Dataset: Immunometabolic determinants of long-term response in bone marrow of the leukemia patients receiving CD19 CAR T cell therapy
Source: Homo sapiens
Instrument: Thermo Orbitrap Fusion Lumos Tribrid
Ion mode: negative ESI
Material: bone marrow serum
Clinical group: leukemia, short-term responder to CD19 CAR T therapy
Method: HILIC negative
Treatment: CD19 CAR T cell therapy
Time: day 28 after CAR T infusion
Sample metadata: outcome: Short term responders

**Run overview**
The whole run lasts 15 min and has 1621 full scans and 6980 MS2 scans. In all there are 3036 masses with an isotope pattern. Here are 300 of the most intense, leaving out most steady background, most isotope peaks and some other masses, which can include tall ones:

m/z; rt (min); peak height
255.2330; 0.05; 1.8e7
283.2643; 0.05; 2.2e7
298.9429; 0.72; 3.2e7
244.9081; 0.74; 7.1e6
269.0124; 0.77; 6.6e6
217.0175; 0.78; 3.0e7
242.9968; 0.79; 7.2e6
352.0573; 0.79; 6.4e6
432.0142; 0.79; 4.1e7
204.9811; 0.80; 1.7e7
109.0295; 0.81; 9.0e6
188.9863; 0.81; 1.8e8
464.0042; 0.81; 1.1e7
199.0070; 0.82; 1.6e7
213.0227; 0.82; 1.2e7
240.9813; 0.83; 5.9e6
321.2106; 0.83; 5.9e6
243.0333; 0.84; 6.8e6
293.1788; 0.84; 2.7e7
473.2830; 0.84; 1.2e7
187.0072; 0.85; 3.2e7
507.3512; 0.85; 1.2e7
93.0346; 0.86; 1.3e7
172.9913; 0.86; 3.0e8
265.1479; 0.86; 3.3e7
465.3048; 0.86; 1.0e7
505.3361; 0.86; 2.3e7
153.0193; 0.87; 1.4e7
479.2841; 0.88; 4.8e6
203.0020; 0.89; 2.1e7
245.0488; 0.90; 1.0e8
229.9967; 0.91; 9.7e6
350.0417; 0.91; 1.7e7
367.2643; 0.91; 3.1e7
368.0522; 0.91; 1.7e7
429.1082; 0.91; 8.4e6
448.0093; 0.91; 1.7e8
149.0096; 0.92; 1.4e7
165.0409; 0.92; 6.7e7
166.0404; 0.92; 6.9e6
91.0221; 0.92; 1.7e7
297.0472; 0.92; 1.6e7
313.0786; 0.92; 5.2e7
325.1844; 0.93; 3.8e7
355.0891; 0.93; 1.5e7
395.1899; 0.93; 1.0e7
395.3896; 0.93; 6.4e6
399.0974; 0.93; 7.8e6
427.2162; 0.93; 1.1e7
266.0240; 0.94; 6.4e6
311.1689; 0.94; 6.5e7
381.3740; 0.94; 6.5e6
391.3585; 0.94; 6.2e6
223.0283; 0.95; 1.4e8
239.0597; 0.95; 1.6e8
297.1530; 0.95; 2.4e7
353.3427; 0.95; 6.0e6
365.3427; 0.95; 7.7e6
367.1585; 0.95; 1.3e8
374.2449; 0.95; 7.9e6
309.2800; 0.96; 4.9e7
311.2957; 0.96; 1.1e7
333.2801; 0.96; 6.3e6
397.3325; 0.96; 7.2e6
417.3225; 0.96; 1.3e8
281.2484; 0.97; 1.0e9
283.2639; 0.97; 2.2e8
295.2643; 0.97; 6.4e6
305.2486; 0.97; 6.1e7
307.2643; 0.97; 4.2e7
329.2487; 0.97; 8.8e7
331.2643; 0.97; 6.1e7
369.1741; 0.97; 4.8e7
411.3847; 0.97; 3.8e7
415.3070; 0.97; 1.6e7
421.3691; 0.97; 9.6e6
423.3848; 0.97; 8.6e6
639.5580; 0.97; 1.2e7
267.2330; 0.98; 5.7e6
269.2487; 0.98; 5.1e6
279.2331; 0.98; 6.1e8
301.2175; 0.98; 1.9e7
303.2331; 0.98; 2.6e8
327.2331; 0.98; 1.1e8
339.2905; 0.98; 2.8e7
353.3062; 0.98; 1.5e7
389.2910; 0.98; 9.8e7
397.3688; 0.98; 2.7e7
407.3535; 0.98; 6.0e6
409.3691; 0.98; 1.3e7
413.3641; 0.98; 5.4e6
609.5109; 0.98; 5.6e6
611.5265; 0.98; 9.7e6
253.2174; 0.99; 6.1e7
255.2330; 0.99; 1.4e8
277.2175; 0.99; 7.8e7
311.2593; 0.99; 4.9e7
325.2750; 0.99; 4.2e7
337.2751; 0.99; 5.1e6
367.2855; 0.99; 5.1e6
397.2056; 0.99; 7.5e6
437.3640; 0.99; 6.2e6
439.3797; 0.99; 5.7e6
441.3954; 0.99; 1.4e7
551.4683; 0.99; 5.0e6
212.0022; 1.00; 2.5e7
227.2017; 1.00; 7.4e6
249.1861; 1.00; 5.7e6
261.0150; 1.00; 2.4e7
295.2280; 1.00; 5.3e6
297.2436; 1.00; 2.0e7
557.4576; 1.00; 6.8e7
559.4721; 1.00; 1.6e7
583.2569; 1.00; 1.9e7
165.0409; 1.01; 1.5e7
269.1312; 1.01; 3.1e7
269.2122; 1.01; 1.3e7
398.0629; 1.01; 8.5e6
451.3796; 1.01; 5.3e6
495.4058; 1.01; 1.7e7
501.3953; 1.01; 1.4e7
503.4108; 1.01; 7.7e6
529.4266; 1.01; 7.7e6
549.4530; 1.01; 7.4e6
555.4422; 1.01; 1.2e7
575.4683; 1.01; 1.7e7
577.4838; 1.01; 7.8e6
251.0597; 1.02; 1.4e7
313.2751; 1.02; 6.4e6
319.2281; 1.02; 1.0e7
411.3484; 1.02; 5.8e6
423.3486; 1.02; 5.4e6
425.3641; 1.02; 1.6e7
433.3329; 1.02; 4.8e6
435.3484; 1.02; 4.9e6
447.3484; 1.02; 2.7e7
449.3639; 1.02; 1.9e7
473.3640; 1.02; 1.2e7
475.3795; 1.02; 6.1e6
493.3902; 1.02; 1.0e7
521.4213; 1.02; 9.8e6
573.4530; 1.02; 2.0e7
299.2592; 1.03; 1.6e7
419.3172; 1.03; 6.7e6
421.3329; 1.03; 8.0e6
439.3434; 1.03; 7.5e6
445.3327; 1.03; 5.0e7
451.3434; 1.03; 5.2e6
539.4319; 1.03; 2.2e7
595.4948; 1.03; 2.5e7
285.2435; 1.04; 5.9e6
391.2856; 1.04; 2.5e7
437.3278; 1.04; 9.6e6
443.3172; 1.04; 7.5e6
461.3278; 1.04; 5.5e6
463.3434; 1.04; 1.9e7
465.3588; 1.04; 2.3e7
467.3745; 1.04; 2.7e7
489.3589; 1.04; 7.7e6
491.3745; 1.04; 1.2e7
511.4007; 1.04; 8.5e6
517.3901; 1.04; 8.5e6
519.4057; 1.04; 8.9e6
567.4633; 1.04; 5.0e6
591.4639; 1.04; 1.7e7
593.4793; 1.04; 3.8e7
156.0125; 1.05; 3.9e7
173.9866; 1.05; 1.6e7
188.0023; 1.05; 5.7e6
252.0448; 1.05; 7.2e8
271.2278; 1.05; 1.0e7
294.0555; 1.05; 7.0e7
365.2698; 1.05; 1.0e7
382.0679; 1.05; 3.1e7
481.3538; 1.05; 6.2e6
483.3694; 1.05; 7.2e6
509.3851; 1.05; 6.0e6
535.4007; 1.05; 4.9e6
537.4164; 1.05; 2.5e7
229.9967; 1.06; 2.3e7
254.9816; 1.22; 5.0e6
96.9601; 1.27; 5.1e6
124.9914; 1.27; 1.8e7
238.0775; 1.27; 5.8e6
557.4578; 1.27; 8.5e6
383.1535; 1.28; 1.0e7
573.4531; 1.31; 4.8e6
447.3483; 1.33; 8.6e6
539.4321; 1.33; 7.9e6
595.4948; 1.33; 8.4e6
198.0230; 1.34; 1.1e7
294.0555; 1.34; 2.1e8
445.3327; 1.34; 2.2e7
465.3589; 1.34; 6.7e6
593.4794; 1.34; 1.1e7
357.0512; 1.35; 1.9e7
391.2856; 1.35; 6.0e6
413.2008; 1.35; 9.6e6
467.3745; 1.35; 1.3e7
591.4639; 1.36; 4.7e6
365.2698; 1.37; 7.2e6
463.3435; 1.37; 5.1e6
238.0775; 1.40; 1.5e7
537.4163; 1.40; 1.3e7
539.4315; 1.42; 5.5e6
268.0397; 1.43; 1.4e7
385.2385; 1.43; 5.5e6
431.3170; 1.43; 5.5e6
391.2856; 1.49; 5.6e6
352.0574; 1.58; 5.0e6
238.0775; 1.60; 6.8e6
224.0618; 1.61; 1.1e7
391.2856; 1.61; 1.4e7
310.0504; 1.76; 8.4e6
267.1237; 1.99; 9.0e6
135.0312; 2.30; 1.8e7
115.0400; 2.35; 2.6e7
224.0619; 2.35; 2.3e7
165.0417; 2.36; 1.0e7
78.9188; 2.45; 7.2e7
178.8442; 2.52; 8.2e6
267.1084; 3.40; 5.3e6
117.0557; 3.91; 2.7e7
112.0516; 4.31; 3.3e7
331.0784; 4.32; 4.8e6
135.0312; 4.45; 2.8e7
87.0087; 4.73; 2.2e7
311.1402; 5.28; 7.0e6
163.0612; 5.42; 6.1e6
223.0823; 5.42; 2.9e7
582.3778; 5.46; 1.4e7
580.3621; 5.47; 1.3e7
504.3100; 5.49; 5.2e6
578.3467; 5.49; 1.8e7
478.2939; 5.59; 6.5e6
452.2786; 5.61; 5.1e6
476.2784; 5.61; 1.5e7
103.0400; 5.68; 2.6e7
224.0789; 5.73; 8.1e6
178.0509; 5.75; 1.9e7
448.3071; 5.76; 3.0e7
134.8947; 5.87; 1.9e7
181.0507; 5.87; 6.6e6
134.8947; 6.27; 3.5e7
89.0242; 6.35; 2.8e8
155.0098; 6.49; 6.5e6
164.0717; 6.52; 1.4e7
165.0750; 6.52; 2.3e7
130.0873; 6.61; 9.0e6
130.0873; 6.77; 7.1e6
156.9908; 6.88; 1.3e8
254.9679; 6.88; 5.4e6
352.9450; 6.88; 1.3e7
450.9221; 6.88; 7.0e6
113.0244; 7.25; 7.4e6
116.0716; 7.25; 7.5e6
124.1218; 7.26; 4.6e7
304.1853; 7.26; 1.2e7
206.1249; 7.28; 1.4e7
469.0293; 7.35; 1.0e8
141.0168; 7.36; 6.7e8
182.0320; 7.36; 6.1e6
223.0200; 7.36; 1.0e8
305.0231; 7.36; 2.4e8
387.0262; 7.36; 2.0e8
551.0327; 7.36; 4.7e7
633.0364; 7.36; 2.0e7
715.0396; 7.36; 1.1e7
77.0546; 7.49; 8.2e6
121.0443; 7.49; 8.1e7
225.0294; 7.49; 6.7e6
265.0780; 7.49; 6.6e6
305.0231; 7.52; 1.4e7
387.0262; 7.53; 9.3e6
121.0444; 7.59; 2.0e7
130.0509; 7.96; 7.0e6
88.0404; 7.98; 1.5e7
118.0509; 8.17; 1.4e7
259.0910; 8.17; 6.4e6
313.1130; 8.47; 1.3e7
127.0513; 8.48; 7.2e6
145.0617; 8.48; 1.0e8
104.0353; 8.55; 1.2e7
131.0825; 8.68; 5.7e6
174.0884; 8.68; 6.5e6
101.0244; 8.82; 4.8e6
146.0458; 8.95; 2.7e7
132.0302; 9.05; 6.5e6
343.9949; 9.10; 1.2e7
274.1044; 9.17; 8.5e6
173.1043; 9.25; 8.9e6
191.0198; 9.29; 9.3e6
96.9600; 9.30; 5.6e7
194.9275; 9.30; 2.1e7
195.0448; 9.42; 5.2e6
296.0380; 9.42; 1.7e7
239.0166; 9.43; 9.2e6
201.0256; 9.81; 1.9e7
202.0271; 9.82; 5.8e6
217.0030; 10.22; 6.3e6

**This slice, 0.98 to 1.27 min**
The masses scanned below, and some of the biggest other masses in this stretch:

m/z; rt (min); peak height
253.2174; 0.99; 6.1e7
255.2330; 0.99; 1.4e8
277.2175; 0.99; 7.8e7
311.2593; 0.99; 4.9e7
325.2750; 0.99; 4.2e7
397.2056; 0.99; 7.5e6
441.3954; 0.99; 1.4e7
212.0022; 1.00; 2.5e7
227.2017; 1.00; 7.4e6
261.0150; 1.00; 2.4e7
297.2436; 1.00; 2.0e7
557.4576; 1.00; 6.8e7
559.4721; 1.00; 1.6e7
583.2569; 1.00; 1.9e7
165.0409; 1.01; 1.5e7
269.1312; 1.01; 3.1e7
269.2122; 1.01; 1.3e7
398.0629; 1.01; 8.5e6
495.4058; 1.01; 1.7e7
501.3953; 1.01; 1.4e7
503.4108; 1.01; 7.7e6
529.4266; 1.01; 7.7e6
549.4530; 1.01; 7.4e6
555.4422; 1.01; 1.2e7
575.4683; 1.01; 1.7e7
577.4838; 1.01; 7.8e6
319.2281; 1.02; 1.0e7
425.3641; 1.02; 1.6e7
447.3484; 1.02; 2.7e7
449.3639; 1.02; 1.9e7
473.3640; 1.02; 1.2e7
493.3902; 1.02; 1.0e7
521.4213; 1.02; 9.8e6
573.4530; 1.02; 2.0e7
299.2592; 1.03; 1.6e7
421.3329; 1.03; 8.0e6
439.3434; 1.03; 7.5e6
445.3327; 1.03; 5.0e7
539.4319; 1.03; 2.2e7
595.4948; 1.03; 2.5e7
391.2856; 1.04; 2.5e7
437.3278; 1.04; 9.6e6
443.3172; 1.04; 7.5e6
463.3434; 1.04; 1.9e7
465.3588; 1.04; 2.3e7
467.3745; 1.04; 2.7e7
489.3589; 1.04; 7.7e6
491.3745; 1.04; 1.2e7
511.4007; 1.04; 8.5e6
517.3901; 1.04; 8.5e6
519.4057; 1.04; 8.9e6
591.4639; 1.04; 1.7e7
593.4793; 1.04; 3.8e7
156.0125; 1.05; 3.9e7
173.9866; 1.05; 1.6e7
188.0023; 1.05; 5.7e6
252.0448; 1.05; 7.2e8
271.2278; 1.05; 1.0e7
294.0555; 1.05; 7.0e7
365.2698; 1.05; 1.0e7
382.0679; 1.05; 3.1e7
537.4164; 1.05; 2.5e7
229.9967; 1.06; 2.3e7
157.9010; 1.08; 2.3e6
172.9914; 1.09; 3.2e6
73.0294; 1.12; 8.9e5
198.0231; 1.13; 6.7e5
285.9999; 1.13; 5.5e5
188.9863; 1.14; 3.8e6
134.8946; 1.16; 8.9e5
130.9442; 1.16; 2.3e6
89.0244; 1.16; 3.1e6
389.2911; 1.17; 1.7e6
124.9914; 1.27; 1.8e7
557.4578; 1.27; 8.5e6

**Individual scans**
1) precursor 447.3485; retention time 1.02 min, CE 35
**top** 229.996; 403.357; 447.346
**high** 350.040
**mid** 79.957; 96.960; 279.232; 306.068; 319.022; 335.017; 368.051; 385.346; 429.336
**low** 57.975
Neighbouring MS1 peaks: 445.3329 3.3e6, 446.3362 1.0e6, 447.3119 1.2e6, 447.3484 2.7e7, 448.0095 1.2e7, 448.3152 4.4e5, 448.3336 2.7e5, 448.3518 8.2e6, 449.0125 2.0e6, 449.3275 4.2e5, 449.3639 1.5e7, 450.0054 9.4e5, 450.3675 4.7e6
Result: Tentative composition C28H47O4-. This ion alone may not settle the call.

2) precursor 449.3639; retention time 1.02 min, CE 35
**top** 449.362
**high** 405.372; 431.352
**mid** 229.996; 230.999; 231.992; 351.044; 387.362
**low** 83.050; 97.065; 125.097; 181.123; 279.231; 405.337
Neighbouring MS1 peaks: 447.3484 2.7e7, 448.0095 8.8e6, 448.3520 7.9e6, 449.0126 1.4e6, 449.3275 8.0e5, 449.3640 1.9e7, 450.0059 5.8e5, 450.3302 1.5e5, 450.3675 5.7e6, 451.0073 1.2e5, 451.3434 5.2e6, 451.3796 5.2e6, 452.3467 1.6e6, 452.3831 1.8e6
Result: Tentative composition C28H49O4-. (p = 0.78).
Annotated peaks:
  83.050 C5H7O-
  97.065 C6H9O-
  125.097 C8H13O-
  181.123 C11H17O2-
  279.231 C18H31O2-
  387.362 C27H47O- (CH2O3 lost)
  405.372 C27H49O2- (CO2 lost)
  431.352 C28H47O3- (H2O lost)
  449.362 precursor

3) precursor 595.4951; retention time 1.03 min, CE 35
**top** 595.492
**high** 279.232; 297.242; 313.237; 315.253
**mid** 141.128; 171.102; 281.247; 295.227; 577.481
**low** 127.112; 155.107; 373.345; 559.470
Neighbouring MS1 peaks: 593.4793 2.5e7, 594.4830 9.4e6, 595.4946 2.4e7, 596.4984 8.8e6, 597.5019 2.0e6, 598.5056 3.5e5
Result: Ion formula C36H67O6-; adduct and structure open. (p = 0.98).
Annotated peaks:
  127.112 C8H15O-
  141.128 C9H17O-
  155.107 C9H15O2-
  171.102 C9H15O3-
  279.232 C18H31O2-
  281.247 C18H33O2-
  295.227 C18H31O3-
  297.242 C18H33O3-
  313.237 C18H33O4-
  315.253 C18H35O4-
  373.345 C26H45O-
  559.470 C36H63O4- (2 H2O lost)
  577.481 C36H65O5- (H2O lost)
  595.492 precursor

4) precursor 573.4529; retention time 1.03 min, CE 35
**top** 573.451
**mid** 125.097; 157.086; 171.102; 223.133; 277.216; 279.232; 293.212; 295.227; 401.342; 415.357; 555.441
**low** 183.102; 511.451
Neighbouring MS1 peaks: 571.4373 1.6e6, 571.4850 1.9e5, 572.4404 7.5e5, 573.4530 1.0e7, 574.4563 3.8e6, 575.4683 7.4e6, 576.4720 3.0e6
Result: Ion formula C36H61O5-; adduct and structure open. (p = 0.99).
Annotated peaks:
  125.097 C8H13O-
  157.086 C8H13O3-
  171.102 C9H15O3-
  183.102 C10H15O3-
  223.133 C13H19O3-
  277.216 C18H29O2-
  279.232 C18H31O2-
  293.212 C18H29O3-
  295.227 C18H31O3-
  555.441 C36H59O4- (H2O lost)
  573.451 precursor

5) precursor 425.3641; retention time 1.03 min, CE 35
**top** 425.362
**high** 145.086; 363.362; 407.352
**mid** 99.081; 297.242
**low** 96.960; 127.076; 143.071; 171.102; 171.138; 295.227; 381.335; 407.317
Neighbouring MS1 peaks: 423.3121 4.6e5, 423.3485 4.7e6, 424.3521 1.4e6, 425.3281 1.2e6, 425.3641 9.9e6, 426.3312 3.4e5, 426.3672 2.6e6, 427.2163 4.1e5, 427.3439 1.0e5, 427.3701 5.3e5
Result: C26H49O4-; most likely C26H50O4 as [M-H]-. No structure assigned. (p = 0.98). Class: Fatty Acyls.
Chance of each structure for C26H50O4 [M-H]-:
  Hexacosanedioate, O=C(O)CCCCCCCCCCCCCCCCCCCCCCCCC(=O)O: 0.23
  not listed: 0.77
Annotated peaks:
  99.081 C6H11O-
  127.076 C7H11O2-
  143.071 C7H11O3-
  145.086 C7H13O3-
  171.102 C9H15O3-
  171.138 C10H19O2-
  295.227 C18H31O3-
  297.242 C18H33O3-
  363.362 C25H47O- (CH2O3 lost)
  381.335 C24H45O3- (C2H4O lost)
  407.352 C26H47O3- (H2O lost)
  425.362 precursor

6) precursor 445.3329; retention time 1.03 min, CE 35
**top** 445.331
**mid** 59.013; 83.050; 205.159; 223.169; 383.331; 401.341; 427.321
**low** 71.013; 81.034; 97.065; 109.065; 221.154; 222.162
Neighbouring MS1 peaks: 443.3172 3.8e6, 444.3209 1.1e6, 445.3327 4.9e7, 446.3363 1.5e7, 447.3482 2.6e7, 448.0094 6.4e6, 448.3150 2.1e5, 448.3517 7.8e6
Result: Ion formula C28H45O4-; adduct and structure open. (p = 0.99).
Annotated peaks:
  59.013 C2H3O2-
  71.013 C3H3O2-
  81.034 C5H5O-
  83.050 C5H7O-
  97.065 C6H9O-
  109.065 C7H9O-
  205.159 C14H21O-
  221.154 C14H21O2-
  222.162 C14H22O2-•
  223.169 C14H23O2-
  383.331 C27H43O- (CH2O3 lost)
  401.341 C27H45O2- (CO2 lost)
  427.321 C28H43O3- (H2O lost)
  445.331 precursor

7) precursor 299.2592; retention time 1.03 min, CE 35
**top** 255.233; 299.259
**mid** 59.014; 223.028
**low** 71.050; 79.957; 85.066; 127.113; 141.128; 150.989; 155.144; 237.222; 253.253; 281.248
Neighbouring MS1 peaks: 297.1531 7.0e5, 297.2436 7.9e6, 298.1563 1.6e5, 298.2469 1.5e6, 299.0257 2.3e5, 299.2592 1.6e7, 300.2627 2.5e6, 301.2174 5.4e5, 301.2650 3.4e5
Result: Ion formula C18H35O3-; adduct and structure open. (p = 1.00).
Annotated peaks:
  59.014 C2H3O2-
  85.066 C5H9O-
  127.113 C8H15O-
  253.253 C17H33O- (CH2O2 lost)
  255.233 C16H31O2- (C2H4O lost)
  299.259 precursor

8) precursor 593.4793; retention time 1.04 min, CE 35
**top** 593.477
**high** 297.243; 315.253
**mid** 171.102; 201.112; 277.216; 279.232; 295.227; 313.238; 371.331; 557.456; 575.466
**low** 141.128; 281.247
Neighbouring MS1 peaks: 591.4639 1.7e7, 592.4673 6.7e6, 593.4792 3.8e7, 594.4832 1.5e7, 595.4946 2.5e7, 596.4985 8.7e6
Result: C36H65O6-; most likely C36H66O6 as [M-H]-. No structure assigned. (p = 0.93).
Annotated peaks:
  141.128 C9H17O-
  171.102 C9H15O3-
  201.112 C10H17O4-
  277.216 C18H29O2-
  279.232 C18H31O2-
  281.247 C18H33O2-
  295.227 C18H31O3-
  297.243 C18H33O3-
  313.238 C18H33O4-
  315.253 C18H35O4-
  371.331 C26H43O-
  557.456 C36H61O4- (2 H2O lost)
  575.466 C36H63O5- (H2O lost)
  593.477 precursor

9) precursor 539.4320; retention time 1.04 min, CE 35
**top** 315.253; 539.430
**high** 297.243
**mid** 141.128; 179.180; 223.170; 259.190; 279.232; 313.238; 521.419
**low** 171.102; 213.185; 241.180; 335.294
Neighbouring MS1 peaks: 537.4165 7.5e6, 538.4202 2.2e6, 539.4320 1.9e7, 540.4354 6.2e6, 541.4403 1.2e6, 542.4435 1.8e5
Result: C32H59O6-; most likely C32H60O6 as [M-H]-. No structure assigned. (p = 0.98).
Annotated peaks:
  141.128 C9H17O-
  179.180 C13H23-
  223.170 C14H23O2-
  259.190 C14H27O4-
  279.232 C18H31O2-
  297.243 C18H33O3-
  313.238 C18H33O4-
  315.253 C18H35O4-
  521.419 C32H57O5- (H2O lost)
  539.430 precursor

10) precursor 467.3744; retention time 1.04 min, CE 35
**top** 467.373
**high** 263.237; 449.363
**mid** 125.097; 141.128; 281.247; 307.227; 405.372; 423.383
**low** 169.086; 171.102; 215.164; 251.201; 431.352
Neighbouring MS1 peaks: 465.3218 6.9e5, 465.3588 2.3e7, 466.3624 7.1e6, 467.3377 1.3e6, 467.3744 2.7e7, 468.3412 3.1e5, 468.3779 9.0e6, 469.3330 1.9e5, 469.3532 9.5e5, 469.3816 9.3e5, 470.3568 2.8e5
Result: C28H51O5-; most likely C28H52O5 as [M-H]-. No structure assigned. (p = 0.97).
Annotated peaks:
  125.097 C8H13O-
  141.128 C9H17O-
  169.086 C9H13O3-
  171.102 C9H15O3-
  215.164 C12H23O3-
  251.201 C16H27O2-
  263.237 C18H31O-
  281.247 C18H33O2-
  307.227 C19H31O3-
  405.372 C27H49O2- (CH2O3 lost)
  423.383 C27H51O3- (CO2 lost)
  431.352 C28H47O3- (2 H2O lost)
  449.363 C28H49O4- (H2O lost)
  467.373 precursor

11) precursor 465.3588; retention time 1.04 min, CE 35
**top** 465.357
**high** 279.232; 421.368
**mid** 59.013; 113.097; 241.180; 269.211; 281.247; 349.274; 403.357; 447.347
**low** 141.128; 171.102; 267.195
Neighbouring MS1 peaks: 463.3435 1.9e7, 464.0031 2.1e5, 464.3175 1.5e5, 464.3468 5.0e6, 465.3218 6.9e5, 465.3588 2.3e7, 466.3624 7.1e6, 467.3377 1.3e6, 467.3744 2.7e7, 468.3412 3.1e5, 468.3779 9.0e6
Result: C28H49O5-; most likely C28H50O5 as [M-H]-. No structure assigned. (p = 0.94).
Annotated peaks:
  59.013 C2H3O2-
  113.097 C7H13O-
  141.128 C9H17O-
  171.102 C9H15O3-
  241.180 C14H25O3-
  267.195 C16H27O3-
  269.211 C16H29O3-
  279.232 C18H31O2-
  281.247 C18H33O2-
  349.274 C22H37O3-
  403.357 C27H47O2- (CH2O3 lost)
  421.368 C27H49O3- (CO2 lost)
  447.347 C28H47O4- (H2O lost)
  465.357 precursor

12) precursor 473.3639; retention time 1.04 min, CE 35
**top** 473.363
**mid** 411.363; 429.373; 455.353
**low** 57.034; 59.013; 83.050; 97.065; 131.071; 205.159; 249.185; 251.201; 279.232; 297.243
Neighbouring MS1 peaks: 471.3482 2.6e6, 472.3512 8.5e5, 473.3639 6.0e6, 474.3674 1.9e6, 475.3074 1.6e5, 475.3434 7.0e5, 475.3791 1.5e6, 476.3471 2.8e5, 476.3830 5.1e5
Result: C30H49O4-; most likely C30H50O4 as [M-H]-. No structure assigned.

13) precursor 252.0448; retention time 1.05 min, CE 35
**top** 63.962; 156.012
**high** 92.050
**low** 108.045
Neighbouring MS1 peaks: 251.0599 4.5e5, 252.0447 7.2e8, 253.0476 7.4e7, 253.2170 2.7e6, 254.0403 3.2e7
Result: C10H10N3O3S-; most likely C10H11N3O3S as [M-H]-. No structure assigned. (p = 1.00).
Annotated peaks:
  92.050 C6H6N-
  156.012 C6H6NO2S- (C4H4N2O lost)

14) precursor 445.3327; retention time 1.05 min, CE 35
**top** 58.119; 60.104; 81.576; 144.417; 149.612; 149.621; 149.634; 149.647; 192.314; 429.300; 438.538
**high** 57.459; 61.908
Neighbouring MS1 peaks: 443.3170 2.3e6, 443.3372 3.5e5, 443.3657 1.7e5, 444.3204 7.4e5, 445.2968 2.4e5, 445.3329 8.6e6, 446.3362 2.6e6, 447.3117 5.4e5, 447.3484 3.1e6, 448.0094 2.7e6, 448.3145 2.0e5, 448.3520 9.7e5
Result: Tentative composition C28H45O4-. Much of the strong signal is not assigned to this ion.

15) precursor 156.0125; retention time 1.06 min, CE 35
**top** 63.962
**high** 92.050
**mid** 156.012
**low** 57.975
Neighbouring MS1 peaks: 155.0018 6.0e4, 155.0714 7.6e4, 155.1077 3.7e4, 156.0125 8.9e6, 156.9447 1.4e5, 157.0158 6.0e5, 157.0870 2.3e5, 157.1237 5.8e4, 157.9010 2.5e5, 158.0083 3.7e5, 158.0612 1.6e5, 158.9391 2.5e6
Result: Comes out with scan 13, whose fragments include this mass, so it may be a piece broken off in the ion source. Without that clue: Ion formula C6H6NO2S-; adduct and structure open. May be an in-source fragment. (p = 1.00).
Annotated peaks:
  92.050 C6H6N- (O2S lost)
  156.012 precursor

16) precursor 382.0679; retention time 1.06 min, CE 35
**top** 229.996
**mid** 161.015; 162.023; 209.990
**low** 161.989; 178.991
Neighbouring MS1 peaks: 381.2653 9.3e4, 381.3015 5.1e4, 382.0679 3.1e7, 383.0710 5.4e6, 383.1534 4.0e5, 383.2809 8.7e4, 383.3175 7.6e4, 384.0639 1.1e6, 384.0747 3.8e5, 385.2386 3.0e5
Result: C16H14F2N3O4S-; most likely C16H15F2N3O4S as [M-H]-. No structure assigned. (p = 0.92).
Annotated peaks:
  162.023 C5H8NO3S-
  229.996 C8H4F2N2O2S-•

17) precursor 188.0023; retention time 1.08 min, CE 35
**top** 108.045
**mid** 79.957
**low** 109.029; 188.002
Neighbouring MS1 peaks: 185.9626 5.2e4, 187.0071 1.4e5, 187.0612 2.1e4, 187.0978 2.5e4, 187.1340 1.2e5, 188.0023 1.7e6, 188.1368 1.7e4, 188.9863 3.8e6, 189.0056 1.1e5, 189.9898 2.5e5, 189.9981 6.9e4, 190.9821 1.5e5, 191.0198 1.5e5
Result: C6H6NO4S-; most likely C6H7NO4S as [M-H]-. No structure assigned. (p = 0.95).
Chance of each structure for C6H7NO4S [M-H]-:
  Cc1ccc(OS(=O)(=O)O)cn1 (in silico): 0.12
  2-aminophenol-4-sulfonic acid, Nc1cc(S(=O)(=O)O)ccc1O: 0.10
  6-hydroxyiminocyclohexa-1,3-diene-1-sulfonic acid, O=S(=O)(O)C1=CC=CCC1=NO: 0.06
  4-aminophenyl hydrogen sulfate, Nc1ccc(OS(=O)(=O)O)cc1: 0.03
  not listed: 0.69
Annotated peaks:
  108.045 C6H6NO- (SO3 lost)
  188.002 precursor

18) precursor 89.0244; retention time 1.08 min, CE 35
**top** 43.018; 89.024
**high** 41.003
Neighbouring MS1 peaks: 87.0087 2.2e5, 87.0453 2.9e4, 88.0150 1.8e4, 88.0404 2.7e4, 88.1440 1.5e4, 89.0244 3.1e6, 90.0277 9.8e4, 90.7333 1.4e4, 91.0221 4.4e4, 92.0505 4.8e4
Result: Ion formula C3H5O3-; adduct and structure open. (p = 1.00).
Annotated peaks:
  41.003 C2HO- (CH4O2 lost)
  43.018 C2H3O- (CH2O2 lost)
  89.024 precursor

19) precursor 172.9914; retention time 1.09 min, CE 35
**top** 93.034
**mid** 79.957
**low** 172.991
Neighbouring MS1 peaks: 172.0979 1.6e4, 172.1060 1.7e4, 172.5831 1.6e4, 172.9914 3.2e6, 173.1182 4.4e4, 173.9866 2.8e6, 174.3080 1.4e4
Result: C6H5O4S-; most likely C6H6O4S as [M-H]-. No structure assigned. (p = 0.92).
Chance of each structure for C6H6O4S [M-H]-:
  O-phenolsulfonic acid, O=S(=O)(O)c1ccccc1O: 0.15
  Phenylsulfate, O=S(=O)(O)Oc1ccccc1: 0.14
  m-Phenolsulfonic acid, O=S(=O)(O)c1cccc(O)c1: 0.09
  Phenolsulfonic acid, O=S(=O)(O)c1ccc(O)cc1: 0.09
  not listed: 0.53
Annotated peaks:
  93.034 C6H5O- (SO3 lost)
  172.991 precursor

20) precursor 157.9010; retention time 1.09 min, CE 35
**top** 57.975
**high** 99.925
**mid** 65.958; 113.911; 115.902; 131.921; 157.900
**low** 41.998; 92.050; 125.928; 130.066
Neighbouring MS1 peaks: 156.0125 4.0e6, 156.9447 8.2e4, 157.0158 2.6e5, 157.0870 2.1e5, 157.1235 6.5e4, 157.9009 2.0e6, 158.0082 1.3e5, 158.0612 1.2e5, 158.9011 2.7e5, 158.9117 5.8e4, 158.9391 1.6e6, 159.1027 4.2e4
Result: Reads as inorganic or metal-containing ion. (p = 0.80)

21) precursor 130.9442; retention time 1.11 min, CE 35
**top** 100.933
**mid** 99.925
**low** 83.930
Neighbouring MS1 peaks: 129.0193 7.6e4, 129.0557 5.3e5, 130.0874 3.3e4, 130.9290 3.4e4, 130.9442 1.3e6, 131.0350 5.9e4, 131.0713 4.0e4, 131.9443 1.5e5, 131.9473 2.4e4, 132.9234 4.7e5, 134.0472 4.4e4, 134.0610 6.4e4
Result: Reads as inorganic or metal-containing ion. (p = 0.80)

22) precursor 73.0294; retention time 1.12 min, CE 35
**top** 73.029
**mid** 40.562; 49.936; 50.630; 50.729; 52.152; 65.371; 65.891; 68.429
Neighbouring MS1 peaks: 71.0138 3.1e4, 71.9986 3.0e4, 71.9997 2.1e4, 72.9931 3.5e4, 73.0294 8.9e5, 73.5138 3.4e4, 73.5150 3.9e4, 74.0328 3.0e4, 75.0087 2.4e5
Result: Tentative composition C3H5O2-. May be an in-source fragment.

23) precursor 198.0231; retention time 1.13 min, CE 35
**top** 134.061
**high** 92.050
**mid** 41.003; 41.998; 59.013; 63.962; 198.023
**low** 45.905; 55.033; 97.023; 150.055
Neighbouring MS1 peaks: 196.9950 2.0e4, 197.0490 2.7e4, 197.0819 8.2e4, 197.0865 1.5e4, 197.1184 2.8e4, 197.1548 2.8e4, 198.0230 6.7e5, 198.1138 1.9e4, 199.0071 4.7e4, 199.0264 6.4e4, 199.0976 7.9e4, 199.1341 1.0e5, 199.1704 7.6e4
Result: Ion formula C8H8NO3S-; adduct and structure open. (p = 1.00). Class: Benzene and substituted derivatives.
Annotated peaks:
  41.003 C2HO-
  41.998 CNO-
  59.013 C2H3O2-
  92.050 C6H6N-
  134.061 C8H8NO- (O2S lost)
  150.055 C8H8NO2- (OS lost)
  198.023 precursor

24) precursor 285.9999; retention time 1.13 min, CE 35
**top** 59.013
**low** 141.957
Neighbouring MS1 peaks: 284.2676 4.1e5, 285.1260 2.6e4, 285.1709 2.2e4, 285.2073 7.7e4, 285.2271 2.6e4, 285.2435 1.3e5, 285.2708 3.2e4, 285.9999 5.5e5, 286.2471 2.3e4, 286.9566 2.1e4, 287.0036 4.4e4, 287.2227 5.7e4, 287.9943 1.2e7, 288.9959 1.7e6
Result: Fragments with one fitting formula: 59.013 C2H3O2-. Tentative formulas, best first: C5H10N3O7P2- 0.20.

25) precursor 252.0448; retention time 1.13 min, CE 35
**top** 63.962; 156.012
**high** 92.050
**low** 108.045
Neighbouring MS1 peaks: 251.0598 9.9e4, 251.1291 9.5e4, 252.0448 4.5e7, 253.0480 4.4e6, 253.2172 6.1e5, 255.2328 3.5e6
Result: C10H10N3O3S-; most likely C10H11N3O3S as [M-H]-. No structure assigned. (p = 1.00).
Annotated peaks:
  92.050 C6H6N-
  156.012 C6H6NO2S- (C4H4N2O lost)

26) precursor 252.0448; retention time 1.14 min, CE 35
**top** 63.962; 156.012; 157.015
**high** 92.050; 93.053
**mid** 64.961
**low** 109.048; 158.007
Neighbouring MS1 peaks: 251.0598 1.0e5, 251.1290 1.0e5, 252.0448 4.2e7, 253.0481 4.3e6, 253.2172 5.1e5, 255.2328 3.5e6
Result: C10H10N3O3S-; most likely C10H11N3O3S as [M-H]-. No structure assigned. (p = 1.00).
Annotated peaks:
  92.050 C6H6N-
  156.012 C6H6NO2S- (C4H4N2O lost)

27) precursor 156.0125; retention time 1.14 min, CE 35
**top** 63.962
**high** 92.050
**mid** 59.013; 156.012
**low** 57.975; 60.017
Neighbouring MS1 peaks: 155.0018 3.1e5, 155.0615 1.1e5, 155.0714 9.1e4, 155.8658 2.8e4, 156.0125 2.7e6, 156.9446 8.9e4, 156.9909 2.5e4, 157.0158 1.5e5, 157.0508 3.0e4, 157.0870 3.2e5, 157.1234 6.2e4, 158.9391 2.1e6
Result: Appears at about the same time as scan 13, which has this ion among its fragments, so it may be a piece formed before the scan. Going by this scan only: Ion formula C6H6NO2S-; adduct and structure open. May be an in-source fragment. (p = 1.00).
Annotated peaks:
  59.013 C2H3O2- (C4H3NS lost)
  92.050 C6H6N- (O2S lost)
  156.012 precursor

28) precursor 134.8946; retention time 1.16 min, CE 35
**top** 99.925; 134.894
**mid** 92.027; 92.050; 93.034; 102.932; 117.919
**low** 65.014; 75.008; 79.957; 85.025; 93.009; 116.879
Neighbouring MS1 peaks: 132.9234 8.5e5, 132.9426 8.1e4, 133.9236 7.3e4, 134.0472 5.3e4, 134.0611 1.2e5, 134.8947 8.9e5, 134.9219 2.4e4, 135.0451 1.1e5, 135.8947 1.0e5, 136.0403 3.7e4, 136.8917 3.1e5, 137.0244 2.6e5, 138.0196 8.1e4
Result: Reads as inorganic or metal-containing ion. This scan alone may not settle the call. (p = 0.78)

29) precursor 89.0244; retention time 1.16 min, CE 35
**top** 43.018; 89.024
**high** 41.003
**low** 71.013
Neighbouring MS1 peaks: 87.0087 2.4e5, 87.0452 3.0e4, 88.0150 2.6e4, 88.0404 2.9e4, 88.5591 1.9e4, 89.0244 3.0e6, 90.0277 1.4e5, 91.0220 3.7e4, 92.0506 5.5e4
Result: Ion formula C3H5O3-; adduct and structure open. (p = 1.00).
Annotated peaks:
  41.003 C2HO- (CH4O2 lost)
  43.018 C2H3O- (CH2O2 lost)
  89.024 precursor

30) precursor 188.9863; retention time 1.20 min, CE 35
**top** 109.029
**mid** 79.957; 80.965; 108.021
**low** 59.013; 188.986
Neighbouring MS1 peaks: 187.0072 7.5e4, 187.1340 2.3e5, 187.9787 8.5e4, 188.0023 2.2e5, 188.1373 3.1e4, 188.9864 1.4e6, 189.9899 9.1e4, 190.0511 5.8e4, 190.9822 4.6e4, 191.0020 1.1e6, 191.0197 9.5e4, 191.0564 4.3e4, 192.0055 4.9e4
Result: C6H5O5S-; most likely C6H6O5S as [M-H]-. No structure assigned. (p = 0.99).
Chance of each structure for C6H6O5S [M-H]-:
  Pyrocatechol sulfate, O=S(=O)(O)Oc1ccccc1O: 0.17
  Quinol sulfate, O=S(=O)(O)Oc1ccc(O)cc1: 0.05
  not listed: 0.78
Annotated peaks:
  80.965 HO3S-
  109.029 C6H5O2- (SO3 lost)
  188.986 precursor

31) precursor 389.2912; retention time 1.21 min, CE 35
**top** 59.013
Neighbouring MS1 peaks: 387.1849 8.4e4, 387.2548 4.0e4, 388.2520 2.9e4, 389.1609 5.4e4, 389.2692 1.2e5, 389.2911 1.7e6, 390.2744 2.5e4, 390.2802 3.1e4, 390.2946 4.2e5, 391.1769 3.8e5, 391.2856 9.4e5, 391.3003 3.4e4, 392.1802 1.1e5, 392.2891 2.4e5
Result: Ion formula C21H41O6-; adduct and structure open. (p = 0.93).
Annotated peaks:
  59.013 C2H3O2-

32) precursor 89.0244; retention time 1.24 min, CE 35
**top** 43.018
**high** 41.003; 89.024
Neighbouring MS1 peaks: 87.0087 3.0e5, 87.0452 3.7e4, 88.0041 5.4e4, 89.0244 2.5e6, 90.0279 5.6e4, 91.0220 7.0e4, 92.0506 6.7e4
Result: Ion formula C3H5O3-; adduct and structure open. (p = 1.00).
Annotated peaks:
  41.003 C2HO- (CH4O2 lost)
  43.018 C2H3O- (CH2O2 lost)
  89.024 precursor

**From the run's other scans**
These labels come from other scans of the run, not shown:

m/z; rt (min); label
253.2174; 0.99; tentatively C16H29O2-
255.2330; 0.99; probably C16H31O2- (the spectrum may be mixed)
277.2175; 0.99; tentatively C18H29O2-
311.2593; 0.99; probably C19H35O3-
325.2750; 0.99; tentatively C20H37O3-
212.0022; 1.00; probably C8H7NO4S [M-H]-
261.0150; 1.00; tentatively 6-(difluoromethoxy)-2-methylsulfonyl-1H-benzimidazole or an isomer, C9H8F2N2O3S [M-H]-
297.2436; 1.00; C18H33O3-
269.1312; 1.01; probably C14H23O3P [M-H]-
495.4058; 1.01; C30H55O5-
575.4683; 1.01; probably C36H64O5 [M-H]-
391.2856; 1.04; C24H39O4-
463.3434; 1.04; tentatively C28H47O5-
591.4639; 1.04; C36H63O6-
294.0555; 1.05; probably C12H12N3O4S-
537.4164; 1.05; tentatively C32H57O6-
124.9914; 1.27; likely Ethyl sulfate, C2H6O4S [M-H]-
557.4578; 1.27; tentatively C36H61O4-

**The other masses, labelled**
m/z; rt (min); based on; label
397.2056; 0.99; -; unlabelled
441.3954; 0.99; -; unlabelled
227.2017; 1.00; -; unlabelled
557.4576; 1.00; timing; probably [M-H-H2O]- of the molecule that gives 575.4683 (C36H64O5)
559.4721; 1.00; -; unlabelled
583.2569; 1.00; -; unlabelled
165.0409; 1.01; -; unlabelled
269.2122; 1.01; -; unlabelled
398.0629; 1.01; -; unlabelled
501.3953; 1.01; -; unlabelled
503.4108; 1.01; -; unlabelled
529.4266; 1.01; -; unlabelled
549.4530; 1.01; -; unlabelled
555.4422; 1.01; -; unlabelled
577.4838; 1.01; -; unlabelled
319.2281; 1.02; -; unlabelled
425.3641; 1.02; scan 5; probably C26H50O4 [M-H]-
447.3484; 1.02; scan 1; tentatively C28H47O4-
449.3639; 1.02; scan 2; tentatively C28H49O4-
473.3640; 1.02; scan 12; probably C30H50O4 [M-H]-
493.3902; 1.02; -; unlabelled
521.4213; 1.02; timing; probably [M-H-H2O]- of the molecule that gives 539.4319 (C32H60O6)
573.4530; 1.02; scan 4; C36H61O5-
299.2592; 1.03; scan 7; C18H35O3-
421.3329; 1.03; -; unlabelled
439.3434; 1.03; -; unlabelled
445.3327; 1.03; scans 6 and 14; C28H45O4-
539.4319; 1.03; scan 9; probably C32H60O6 [M-H]-
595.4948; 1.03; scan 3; C36H67O6-
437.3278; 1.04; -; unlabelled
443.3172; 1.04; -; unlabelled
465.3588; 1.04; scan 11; probably C28H50O5 [M-H]-
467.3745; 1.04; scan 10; probably C28H52O5 [M-H]-
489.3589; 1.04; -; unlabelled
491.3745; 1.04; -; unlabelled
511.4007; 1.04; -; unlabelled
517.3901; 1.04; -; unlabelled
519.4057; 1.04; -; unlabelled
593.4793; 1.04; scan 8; probably C36H66O6 [M-H]-
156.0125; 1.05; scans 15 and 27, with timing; C6H6NO2S-, probably an in-source fragment of the molecule that gives 252.0448 (C10H11N3O3S)
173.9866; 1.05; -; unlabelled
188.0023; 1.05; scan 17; probably C6H7NO4S [M-H]-
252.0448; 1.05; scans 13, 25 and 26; probably C10H11N3O3S [M-H]-
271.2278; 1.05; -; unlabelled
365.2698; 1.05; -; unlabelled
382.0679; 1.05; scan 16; probably C16H15F2N3O4S [M-H]-
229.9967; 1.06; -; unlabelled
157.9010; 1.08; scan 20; probably an inorganic or metal-containing ion
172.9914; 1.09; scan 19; probably C6H6O4S [M-H]-
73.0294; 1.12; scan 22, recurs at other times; tentatively C3H5O2- (perhaps background, or a peak's tail)
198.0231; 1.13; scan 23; C8H8NO3S-
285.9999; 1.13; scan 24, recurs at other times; unlabelled (perhaps background, or a peak's tail)
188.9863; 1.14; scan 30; probably C6H6O5S [M-H]-
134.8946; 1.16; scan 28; probably an inorganic or metal-containing ion
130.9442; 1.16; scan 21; probably an inorganic or metal-containing ion
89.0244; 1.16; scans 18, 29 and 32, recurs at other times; C3H5O3- (perhaps background, or a peak's tail)
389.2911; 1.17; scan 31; C21H41O6-

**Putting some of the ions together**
- At 1.01 min, 2 masses probably come from one molecule, C36H64O5: 575.4683 [M-H]- and 557.4576 [M-H-H2O]-.
- At 1.03 min, 2 masses probably come from one molecule, C32H60O6: 539.4319 [M-H]- and 521.4213 [M-H-H2O]-.
- At 1.05 min, 2 masses probably come from one molecule, C10H11N3O3S: 252.0448 [M-H]- and 156.0125 fragment.